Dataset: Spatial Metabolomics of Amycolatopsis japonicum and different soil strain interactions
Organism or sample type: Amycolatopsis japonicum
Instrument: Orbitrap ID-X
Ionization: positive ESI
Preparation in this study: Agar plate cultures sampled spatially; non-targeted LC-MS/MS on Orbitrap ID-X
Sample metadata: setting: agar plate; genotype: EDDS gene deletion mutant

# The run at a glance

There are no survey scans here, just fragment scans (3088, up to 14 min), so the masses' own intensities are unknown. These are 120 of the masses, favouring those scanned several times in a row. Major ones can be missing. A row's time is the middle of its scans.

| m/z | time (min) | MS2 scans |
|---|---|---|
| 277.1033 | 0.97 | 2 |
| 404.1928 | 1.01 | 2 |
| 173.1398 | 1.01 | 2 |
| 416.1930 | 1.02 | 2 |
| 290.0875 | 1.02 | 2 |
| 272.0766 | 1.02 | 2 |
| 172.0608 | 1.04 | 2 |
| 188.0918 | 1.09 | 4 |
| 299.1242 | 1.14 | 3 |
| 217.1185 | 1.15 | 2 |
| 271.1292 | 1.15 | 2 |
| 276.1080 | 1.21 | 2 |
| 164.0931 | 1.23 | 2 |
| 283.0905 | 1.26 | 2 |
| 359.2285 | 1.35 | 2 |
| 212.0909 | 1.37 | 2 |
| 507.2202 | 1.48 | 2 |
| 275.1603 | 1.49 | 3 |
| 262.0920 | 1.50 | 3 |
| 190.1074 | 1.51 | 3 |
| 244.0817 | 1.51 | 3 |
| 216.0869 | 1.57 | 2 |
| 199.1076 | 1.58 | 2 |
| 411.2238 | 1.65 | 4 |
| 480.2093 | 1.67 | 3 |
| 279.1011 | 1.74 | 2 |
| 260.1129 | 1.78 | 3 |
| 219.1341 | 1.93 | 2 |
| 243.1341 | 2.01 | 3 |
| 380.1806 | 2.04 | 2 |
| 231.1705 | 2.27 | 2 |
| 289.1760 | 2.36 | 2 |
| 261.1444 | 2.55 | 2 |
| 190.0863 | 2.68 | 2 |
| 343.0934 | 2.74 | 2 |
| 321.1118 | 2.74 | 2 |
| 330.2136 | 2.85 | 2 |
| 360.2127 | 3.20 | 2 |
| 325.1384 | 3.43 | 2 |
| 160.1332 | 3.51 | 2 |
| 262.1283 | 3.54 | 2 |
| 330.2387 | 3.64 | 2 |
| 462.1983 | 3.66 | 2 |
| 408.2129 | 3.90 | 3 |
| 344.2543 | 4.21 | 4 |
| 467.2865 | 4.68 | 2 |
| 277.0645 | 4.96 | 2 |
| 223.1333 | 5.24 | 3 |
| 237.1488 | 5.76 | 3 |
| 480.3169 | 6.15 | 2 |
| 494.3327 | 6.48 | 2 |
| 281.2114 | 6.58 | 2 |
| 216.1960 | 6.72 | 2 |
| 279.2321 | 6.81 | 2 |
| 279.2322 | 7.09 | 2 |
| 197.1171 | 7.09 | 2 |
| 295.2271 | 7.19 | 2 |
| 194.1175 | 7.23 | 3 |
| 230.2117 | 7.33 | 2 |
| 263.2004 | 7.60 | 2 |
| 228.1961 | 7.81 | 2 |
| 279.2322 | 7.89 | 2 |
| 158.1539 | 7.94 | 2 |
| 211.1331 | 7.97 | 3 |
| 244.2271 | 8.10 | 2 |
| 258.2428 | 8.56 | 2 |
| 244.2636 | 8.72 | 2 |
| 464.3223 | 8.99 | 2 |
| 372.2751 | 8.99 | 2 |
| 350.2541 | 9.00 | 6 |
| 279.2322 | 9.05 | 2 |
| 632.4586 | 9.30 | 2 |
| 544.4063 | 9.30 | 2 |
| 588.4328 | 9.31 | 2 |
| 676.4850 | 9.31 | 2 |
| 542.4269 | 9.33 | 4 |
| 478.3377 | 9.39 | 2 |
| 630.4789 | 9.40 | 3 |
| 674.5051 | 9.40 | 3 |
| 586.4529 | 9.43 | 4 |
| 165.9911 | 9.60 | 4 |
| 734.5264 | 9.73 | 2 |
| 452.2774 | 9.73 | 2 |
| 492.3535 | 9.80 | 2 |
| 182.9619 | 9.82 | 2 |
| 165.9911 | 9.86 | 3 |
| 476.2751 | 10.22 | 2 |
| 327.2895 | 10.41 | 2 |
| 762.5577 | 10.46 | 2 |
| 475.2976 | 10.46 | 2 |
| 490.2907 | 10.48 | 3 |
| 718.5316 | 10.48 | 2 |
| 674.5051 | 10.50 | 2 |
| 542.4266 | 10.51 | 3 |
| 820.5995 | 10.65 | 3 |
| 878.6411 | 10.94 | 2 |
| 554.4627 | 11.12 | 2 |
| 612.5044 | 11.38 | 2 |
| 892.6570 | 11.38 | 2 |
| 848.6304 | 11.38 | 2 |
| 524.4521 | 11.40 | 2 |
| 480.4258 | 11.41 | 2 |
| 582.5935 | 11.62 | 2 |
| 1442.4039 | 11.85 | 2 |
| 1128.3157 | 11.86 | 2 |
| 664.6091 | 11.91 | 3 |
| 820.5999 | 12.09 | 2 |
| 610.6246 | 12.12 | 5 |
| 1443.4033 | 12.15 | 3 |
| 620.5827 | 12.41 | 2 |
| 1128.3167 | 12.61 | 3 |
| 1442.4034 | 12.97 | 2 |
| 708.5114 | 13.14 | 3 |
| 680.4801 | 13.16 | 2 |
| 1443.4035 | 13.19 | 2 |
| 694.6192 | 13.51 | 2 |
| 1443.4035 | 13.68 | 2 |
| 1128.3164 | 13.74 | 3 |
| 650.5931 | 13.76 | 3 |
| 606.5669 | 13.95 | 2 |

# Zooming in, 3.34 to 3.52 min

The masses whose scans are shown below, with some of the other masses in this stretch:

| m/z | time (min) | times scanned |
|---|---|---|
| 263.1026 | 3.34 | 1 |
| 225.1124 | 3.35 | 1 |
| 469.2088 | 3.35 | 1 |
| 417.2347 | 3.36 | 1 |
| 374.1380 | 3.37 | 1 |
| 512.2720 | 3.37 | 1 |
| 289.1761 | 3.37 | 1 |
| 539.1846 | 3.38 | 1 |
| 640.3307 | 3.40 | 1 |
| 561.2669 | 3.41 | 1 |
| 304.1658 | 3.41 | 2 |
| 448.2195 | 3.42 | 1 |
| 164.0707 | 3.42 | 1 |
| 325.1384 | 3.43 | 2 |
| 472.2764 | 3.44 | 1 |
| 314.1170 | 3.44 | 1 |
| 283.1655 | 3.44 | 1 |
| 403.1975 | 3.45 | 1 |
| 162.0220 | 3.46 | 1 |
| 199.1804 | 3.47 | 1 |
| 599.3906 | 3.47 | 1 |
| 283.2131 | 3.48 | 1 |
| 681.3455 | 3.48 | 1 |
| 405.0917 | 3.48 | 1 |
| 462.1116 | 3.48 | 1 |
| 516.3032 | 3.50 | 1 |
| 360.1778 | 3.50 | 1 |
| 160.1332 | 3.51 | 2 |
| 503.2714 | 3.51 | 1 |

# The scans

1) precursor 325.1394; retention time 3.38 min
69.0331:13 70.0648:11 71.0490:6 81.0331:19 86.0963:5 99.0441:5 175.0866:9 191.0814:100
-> Likely Quinoxalinedione + 2Methyl +, Cc1cc2[nH]c(=O)c(=O)n(CC(O)C(O)C(O)CO)c2cc1C (C15H20N2O6, [M+H]+).
Peak assignments: 69.0331 C4H5O+ | 70.0648 C4H8N+ | 71.0490 C4H7O+ | 81.0331 C5H5O+ | 86.0963 C5H12N+ | 99.0441 C5H7O2+ | 175.0866 C10H11N2O+ | 191.0814 C10H11N2O2+ from *n1c(=O)c(=O)[nH]c2cc(C)c(C)cc21
Possible structures for C15H20N2O6 [M+H]+ (probability): 75% Quinoxalinedione + 2Methyl +, Cc1cc2[nH]c(=O)c(=O)n(CC(O)C(O)C(O)CO)c2cc1C | 25% none of these

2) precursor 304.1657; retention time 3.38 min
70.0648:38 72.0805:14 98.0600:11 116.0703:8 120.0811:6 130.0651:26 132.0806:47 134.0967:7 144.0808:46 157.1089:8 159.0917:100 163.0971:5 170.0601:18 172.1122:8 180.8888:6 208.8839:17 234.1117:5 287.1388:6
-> Likely tryptophylvaline, CC(C)C(NC(=O)C(N)Cc1c[nH]c2ccccc12)C(=O)O or a close isomer (C16H21N3O3, [M+H]+). Class: Carboxylic acids and derivatives.
Peak assignments: 70.0648 C4H8N+ | 72.0805 C4H10N+ | 98.0600 C5H8NO+ | 116.0703 C5H10NO2+ | 120.0811 C8H10N+ | 130.0651 C9H8N+ | 132.0806 C9H10N+ | 134.0967 C9H12N+ | 144.0808 C10H10N+ | 159.0917 C10H11N2+ | 170.0601 C11H8NO+ | 172.1122 C12H14N+ | 234.1117 C13H16NO3+ | 287.1388 C16H19N2O3+

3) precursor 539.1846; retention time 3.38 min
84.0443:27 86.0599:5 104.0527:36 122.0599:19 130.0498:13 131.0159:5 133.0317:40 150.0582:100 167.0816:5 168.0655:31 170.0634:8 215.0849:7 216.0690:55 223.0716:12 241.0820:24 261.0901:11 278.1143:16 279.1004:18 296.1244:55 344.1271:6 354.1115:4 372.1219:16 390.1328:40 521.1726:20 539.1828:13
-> Ion C20H35N4O9S2+, likely [M+H]+ of C20H34N4O9S2; structure open.
Peak assignments: 84.0443 C4H6NO+ | 86.0599 C4H8NO+ | 104.0527 C4H10NS+ | 122.0599 C7H8NO+ | 130.0498 C5H8NO3+ | 131.0159 C5H7O2S+ | 133.0317 C5H9O2S+ | 150.0582 C5H12NO2S+ | 167.0816 C8H11N2O2+ | 168.0655 C8H10NO3+ | 170.0634 C8H12NOS+ | 216.0690 C9H14NO3S+ | 223.0716 C10H11N2O4+ | 344.1271 C14H22N3O5S+ | 354.1115 C15H20N3O5S+ | 372.1219 C15H22N3O6S+ | 390.1328 C15H24N3O7S+ | 521.1726 C20H33N4O8S2+ | 539.1828 precursor
Possible structures for C20H34N4O9S2 [M+H]+ (probability): 20% CSCCC(NC(=O)CCC(N)C(=O)NC(CCC(=O)NC(CCSC)C(=O)O)C(=O)O)C(=O)O (in silico) | 80% none of these

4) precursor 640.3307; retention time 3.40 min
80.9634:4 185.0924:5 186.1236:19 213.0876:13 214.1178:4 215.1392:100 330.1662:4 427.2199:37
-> Ion C28H46N7O10+, likely [M+H]+ of C28H45N7O10; structure open. Class: Peptidomimetics.
Peak assignments: 185.0924 C8H13N2O3+ | 186.1236 C8H16N3O2+ | 214.1178 C9H16N3O3+ | 215.1392 C10H19N2O3+
Possible structures for C28H45N7O10 [M+H]+ (probability): 14% CC(C)C(NC(=O)C1CCCN1C(=O)C(CC(=O)O)NC(=O)C1CCCN1C(=O)C(NC(=O)C(N)CC(N)=O)C(C)C)C(=O)O (in silico) | 86% none of these

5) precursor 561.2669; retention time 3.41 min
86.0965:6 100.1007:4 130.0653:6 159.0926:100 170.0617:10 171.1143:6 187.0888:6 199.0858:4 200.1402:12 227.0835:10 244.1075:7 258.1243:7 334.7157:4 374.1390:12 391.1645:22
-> By mass alone: 130.0653 C9H8N+, 86.0965 C5H12N+.

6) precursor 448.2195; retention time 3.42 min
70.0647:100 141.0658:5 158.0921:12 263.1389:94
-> Ion C21H30N5O6+, likely [M+H]+ of C21H29N5O6; structure open.
Peak assignments: 70.0647 C4H8N+ | 141.0658 C6H9N2O2+ | 158.0921 C6H12N3O2+ | 263.1389 C14H19N2O3+
Possible structures for C21H29N5O6 [M+H]+ (probability): 20% CC(NC(=O)C(N)CC(N)=O)C(=O)N1CCCC1C(=O)NC(Cc1ccccc1)C(=O)O (in silico) | 80% none of these

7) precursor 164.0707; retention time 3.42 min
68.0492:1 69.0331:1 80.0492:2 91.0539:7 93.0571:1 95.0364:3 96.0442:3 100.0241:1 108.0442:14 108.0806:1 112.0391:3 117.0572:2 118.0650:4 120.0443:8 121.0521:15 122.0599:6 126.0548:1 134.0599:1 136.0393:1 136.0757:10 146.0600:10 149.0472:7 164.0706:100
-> Ion C9H10NO2+, likely [M+H]+ of C9H9NO2; structure open.
Peak assignments: 68.0492 C4H6N+ | 69.0331 C4H5O+ | 80.0492 C5H6N+ | 91.0539 C7H7+ | 95.0364 C5H5NO+• | 96.0442 C5H6NO+ | 108.0442 C6H6NO+ | 108.0806 C7H10N+ | 112.0391 C5H6NO2+ | 117.0572 C8H7N+• | 118.0650 C8H8N+ | 120.0443 C7H6NO+ | 121.0521 C7H7NO+• | 122.0599 C7H8NO+ | 126.0548 C6H8NO2+ | 134.0599 C8H8NO+ | 136.0393 C7H6NO2+ | 136.0757 C8H10NO+ | 146.0600 C9H8NO+ | 149.0472 C8H7NO2+• | 164.0706 precursor
Possible structures for C9H9NO2 [M+H]+ (probability): 18% 3,4-dihydro-2H-quinolizine-1,6-dione, O=C1CCCn2c1cccc2=O | 14% 3-hydroxy-5-methyl-5,6-dihydrocyclopenta[b]pyridin-7-one, CC1CC(=O)c2ncc(O)cc21 | 68% none of these

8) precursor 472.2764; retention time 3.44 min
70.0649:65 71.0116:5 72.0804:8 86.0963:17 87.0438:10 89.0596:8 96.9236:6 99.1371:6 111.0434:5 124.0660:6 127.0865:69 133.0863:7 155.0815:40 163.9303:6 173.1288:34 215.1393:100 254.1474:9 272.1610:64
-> Ion C21H38N5O7+, likely [M+H]+ of C21H37N5O7; structure open.
Peak assignments: 70.0649 C4H8N+ | 72.0804 C4H10N+ | 86.0963 C5H12N+ | 87.0438 C4H7O2+ | 89.0596 C4H9O2+ | 111.0434 C6H7O2+ | 127.0865 C6H11N2O+ | 133.0863 C6H13O3+ | 155.0815 C7H11N2O2+ | 173.1288 C8H17N2O2+ | 215.1393 C10H19N2O3+

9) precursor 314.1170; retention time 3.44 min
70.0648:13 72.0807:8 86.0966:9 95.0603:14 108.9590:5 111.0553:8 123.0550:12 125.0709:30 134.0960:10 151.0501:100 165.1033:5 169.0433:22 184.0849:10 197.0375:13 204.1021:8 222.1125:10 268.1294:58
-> Ion formula probably C13H20N3O4S+.
Peak assignments: 70.0648 C4H8N+ | 72.0807 C4H10N+ | 86.0966 C5H12N+ | 95.0603 C5H7N2+ | 108.9590 CHO4S+ | 111.0553 C5H7N2O+ | 123.0550 C6H7N2O+ | 125.0709 C6H9N2O+ | 134.0960 C9H12N+ | 151.0501 C7H7N2O2+ | 169.0433 C7H9N2OS+ | 197.0375 C8H9N2O2S+ | 204.1021 C12H14NO2+ | 222.1125 C12H16NO3+ | 268.1294 C12H18N3O4+

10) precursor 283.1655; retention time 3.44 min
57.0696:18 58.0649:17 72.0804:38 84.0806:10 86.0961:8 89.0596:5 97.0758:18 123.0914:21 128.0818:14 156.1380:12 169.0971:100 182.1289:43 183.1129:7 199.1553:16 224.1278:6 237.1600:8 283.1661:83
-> Ion formula probably C14H23N2O4+.
Peak assignments: 57.0696 C4H9+ | 58.0649 C3H8N+ | 72.0804 C4H10N+ | 84.0806 C5H10N+ | 86.0961 C5H12N+ | 97.0758 C5H9N2+ | 123.0914 C7H11N2+ | 156.1380 C9H18NO+ | 169.0971 C8H13N2O2+ | 183.1129 C9H15N2O2+ | 224.1278 C12H18NO3+ | 237.1600 C13H21N2O2+ | 283.1661 precursor

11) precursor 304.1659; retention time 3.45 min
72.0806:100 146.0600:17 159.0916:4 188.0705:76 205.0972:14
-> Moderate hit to Val-trp, CC(C)C(N)C(=O)NC(Cc1c[nH]c2ccccc12)C(=O)O; C16H21N3O3 as [M+H]+. The formula is firmer than the structure.
Peak assignments: 72.0806 C4H10N+ | 146.0600 C9H8NO+ | 159.0916 C10H11N2+ | 188.0705 C11H10NO2+ | 205.0972 C11H13N2O2+

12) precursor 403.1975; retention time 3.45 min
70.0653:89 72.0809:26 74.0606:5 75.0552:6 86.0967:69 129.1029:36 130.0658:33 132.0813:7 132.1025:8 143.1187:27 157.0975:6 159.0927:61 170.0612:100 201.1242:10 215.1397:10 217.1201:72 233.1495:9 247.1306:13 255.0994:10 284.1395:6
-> The ion is C20H27N4O5+.
Peak assignments: 70.0653 C4H8N+ | 72.0809 C4H10N+ | 74.0606 C3H8NO+ | 75.0552 C2H7N2O+ | 86.0967 C5H12N+ | 129.1029 C6H13N2O+ | 130.0658 C9H8N+ | 132.0813 C9H10N+ | 132.1025 C6H14NO2+ | 157.0975 C7H13N2O2+ | 217.1201 C12H15N3O+• | 233.1495 C10H21N2O4+ | 247.1306 C13H17N3O2+• | 255.0994 C14H13N3O2+• | 284.1395 C16H18N3O2+

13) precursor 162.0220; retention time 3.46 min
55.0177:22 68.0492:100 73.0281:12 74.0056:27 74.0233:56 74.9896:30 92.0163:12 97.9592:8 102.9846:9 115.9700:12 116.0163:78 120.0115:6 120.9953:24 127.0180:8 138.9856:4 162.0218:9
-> The ion is C5H8NO3S+.
Peak assignments: 55.0177 C3H3O+ | 68.0492 C4H6N+ | 73.0281 C3H5O2+ | 74.0056 C2H4NS+ | 74.0233 C2H4NO2+ | 74.9896 C2H3OS+ | 92.0163 C2H6NOS+ | 102.9846 C3H3O2S+ | 116.0163 C4H6NOS+ | 120.0115 C3H6NO2S+ | 120.9953 C3H5O3S+ | 162.0218 precursor

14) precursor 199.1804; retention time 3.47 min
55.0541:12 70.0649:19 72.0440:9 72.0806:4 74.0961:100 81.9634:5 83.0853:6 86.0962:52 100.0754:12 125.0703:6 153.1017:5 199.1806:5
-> Ion C11H23N2O+, likely [M+H]+ of C11H22N2O; structure open. Class: Organic carbonic acids and derivatives.
Peak assignments: 55.0541 C4H7+ | 70.0649 C4H8N+ | 72.0440 C3H6NO+ | 72.0806 C4H10N+ | 74.0961 C4H12N+ | 83.0853 C6H11+ | 86.0962 C5H12N+ | 100.0754 C5H10NO+ | 199.1806 precursor
Possible structures for C11H22N2O [M+H]+ (probability): 20% 3-cyclohexyl-1,1-diethylurea, CCN(CC)C(=O)NC1CCCCC1 | 80% none of these

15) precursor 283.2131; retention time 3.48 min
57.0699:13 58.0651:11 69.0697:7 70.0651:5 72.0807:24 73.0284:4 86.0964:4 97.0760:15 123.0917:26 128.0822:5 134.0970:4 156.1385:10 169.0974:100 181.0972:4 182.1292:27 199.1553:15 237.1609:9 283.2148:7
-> By mass alone: 169.0974 C8H13N2O2+, 156.1385 C9H18NO+, 123.0917 C7H11N2+, 97.0760 C5H9N2+, 72.0807 C4H10N+, 70.0651 C4H8N+, 69.0697 C5H9+, 58.0651 C3H8N+, 57.0699 C4H9+. Tentative formulas, best first: C14H27N4O2+ 0.35.

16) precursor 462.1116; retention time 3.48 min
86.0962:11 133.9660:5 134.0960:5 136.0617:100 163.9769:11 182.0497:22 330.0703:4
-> By mass alone: 136.0617 C5H6N5+, 134.0960 C9H12N+, 86.0962 C5H12N+. Commonly read as 136.0617 (protonated adenine), though other structures fit.

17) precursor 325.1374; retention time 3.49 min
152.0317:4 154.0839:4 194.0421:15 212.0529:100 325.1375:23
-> Ion C13H22N2NaO6+, likely [M+Na]+ of C13H22N2O6; structure open. Class: Carboxylic acids and derivatives.
Peak assignments: 152.0317 C5H7NNaO3+ | 154.0839 C6H13NNaO2+ | 194.0421 C7H9NNaO4+ | 212.0529 C7H11NNaO5+ | 325.1375 precursor

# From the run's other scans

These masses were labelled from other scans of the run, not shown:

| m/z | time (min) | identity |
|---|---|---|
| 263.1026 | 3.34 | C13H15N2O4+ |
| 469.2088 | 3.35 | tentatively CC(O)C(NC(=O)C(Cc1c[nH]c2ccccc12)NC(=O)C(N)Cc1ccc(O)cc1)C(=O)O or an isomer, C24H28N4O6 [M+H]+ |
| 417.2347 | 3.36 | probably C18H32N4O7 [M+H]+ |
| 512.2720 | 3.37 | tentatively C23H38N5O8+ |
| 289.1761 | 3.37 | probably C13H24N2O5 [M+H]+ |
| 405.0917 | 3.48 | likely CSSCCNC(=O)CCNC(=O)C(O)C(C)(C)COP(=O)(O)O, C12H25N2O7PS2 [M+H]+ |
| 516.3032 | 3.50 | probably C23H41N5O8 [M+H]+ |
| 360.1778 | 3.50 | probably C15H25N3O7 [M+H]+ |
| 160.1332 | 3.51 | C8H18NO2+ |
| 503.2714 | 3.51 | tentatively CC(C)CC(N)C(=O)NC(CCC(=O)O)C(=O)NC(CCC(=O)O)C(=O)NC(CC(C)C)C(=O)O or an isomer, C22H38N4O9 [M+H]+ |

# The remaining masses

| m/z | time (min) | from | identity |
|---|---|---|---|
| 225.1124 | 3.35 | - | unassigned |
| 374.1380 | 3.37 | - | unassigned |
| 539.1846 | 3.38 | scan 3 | probably C20H34N4O9S2 [M+H]+ |
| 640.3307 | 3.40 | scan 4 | probably C28H45N7O10 [M+H]+ |
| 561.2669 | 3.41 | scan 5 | unassigned |
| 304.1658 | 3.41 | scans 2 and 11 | likely tryptophylvaline or an isomer, C16H21N3O3 [M+H]+ |
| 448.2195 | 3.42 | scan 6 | probably C21H29N5O6 [M+H]+ |
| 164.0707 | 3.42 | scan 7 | probably C9H9NO2 [M+H]+ |
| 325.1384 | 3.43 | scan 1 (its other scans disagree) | likely Quinoxalinedione + 2Methyl +, C15H20N2O6 [M+H]+ |
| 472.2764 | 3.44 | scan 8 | probably C21H37N5O7 [M+H]+ |
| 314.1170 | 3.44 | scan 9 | tentatively C13H20N3O4S+ |
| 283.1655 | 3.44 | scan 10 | tentatively C14H23N2O4+ |
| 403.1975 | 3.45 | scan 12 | C20H27N4O5+ |
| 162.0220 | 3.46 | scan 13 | C5H8NO3S+ |
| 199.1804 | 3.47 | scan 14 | probably C11H22N2O [M+H]+ |
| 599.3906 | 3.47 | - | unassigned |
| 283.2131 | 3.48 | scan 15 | unassigned |
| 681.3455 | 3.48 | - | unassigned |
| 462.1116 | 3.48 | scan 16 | unassigned |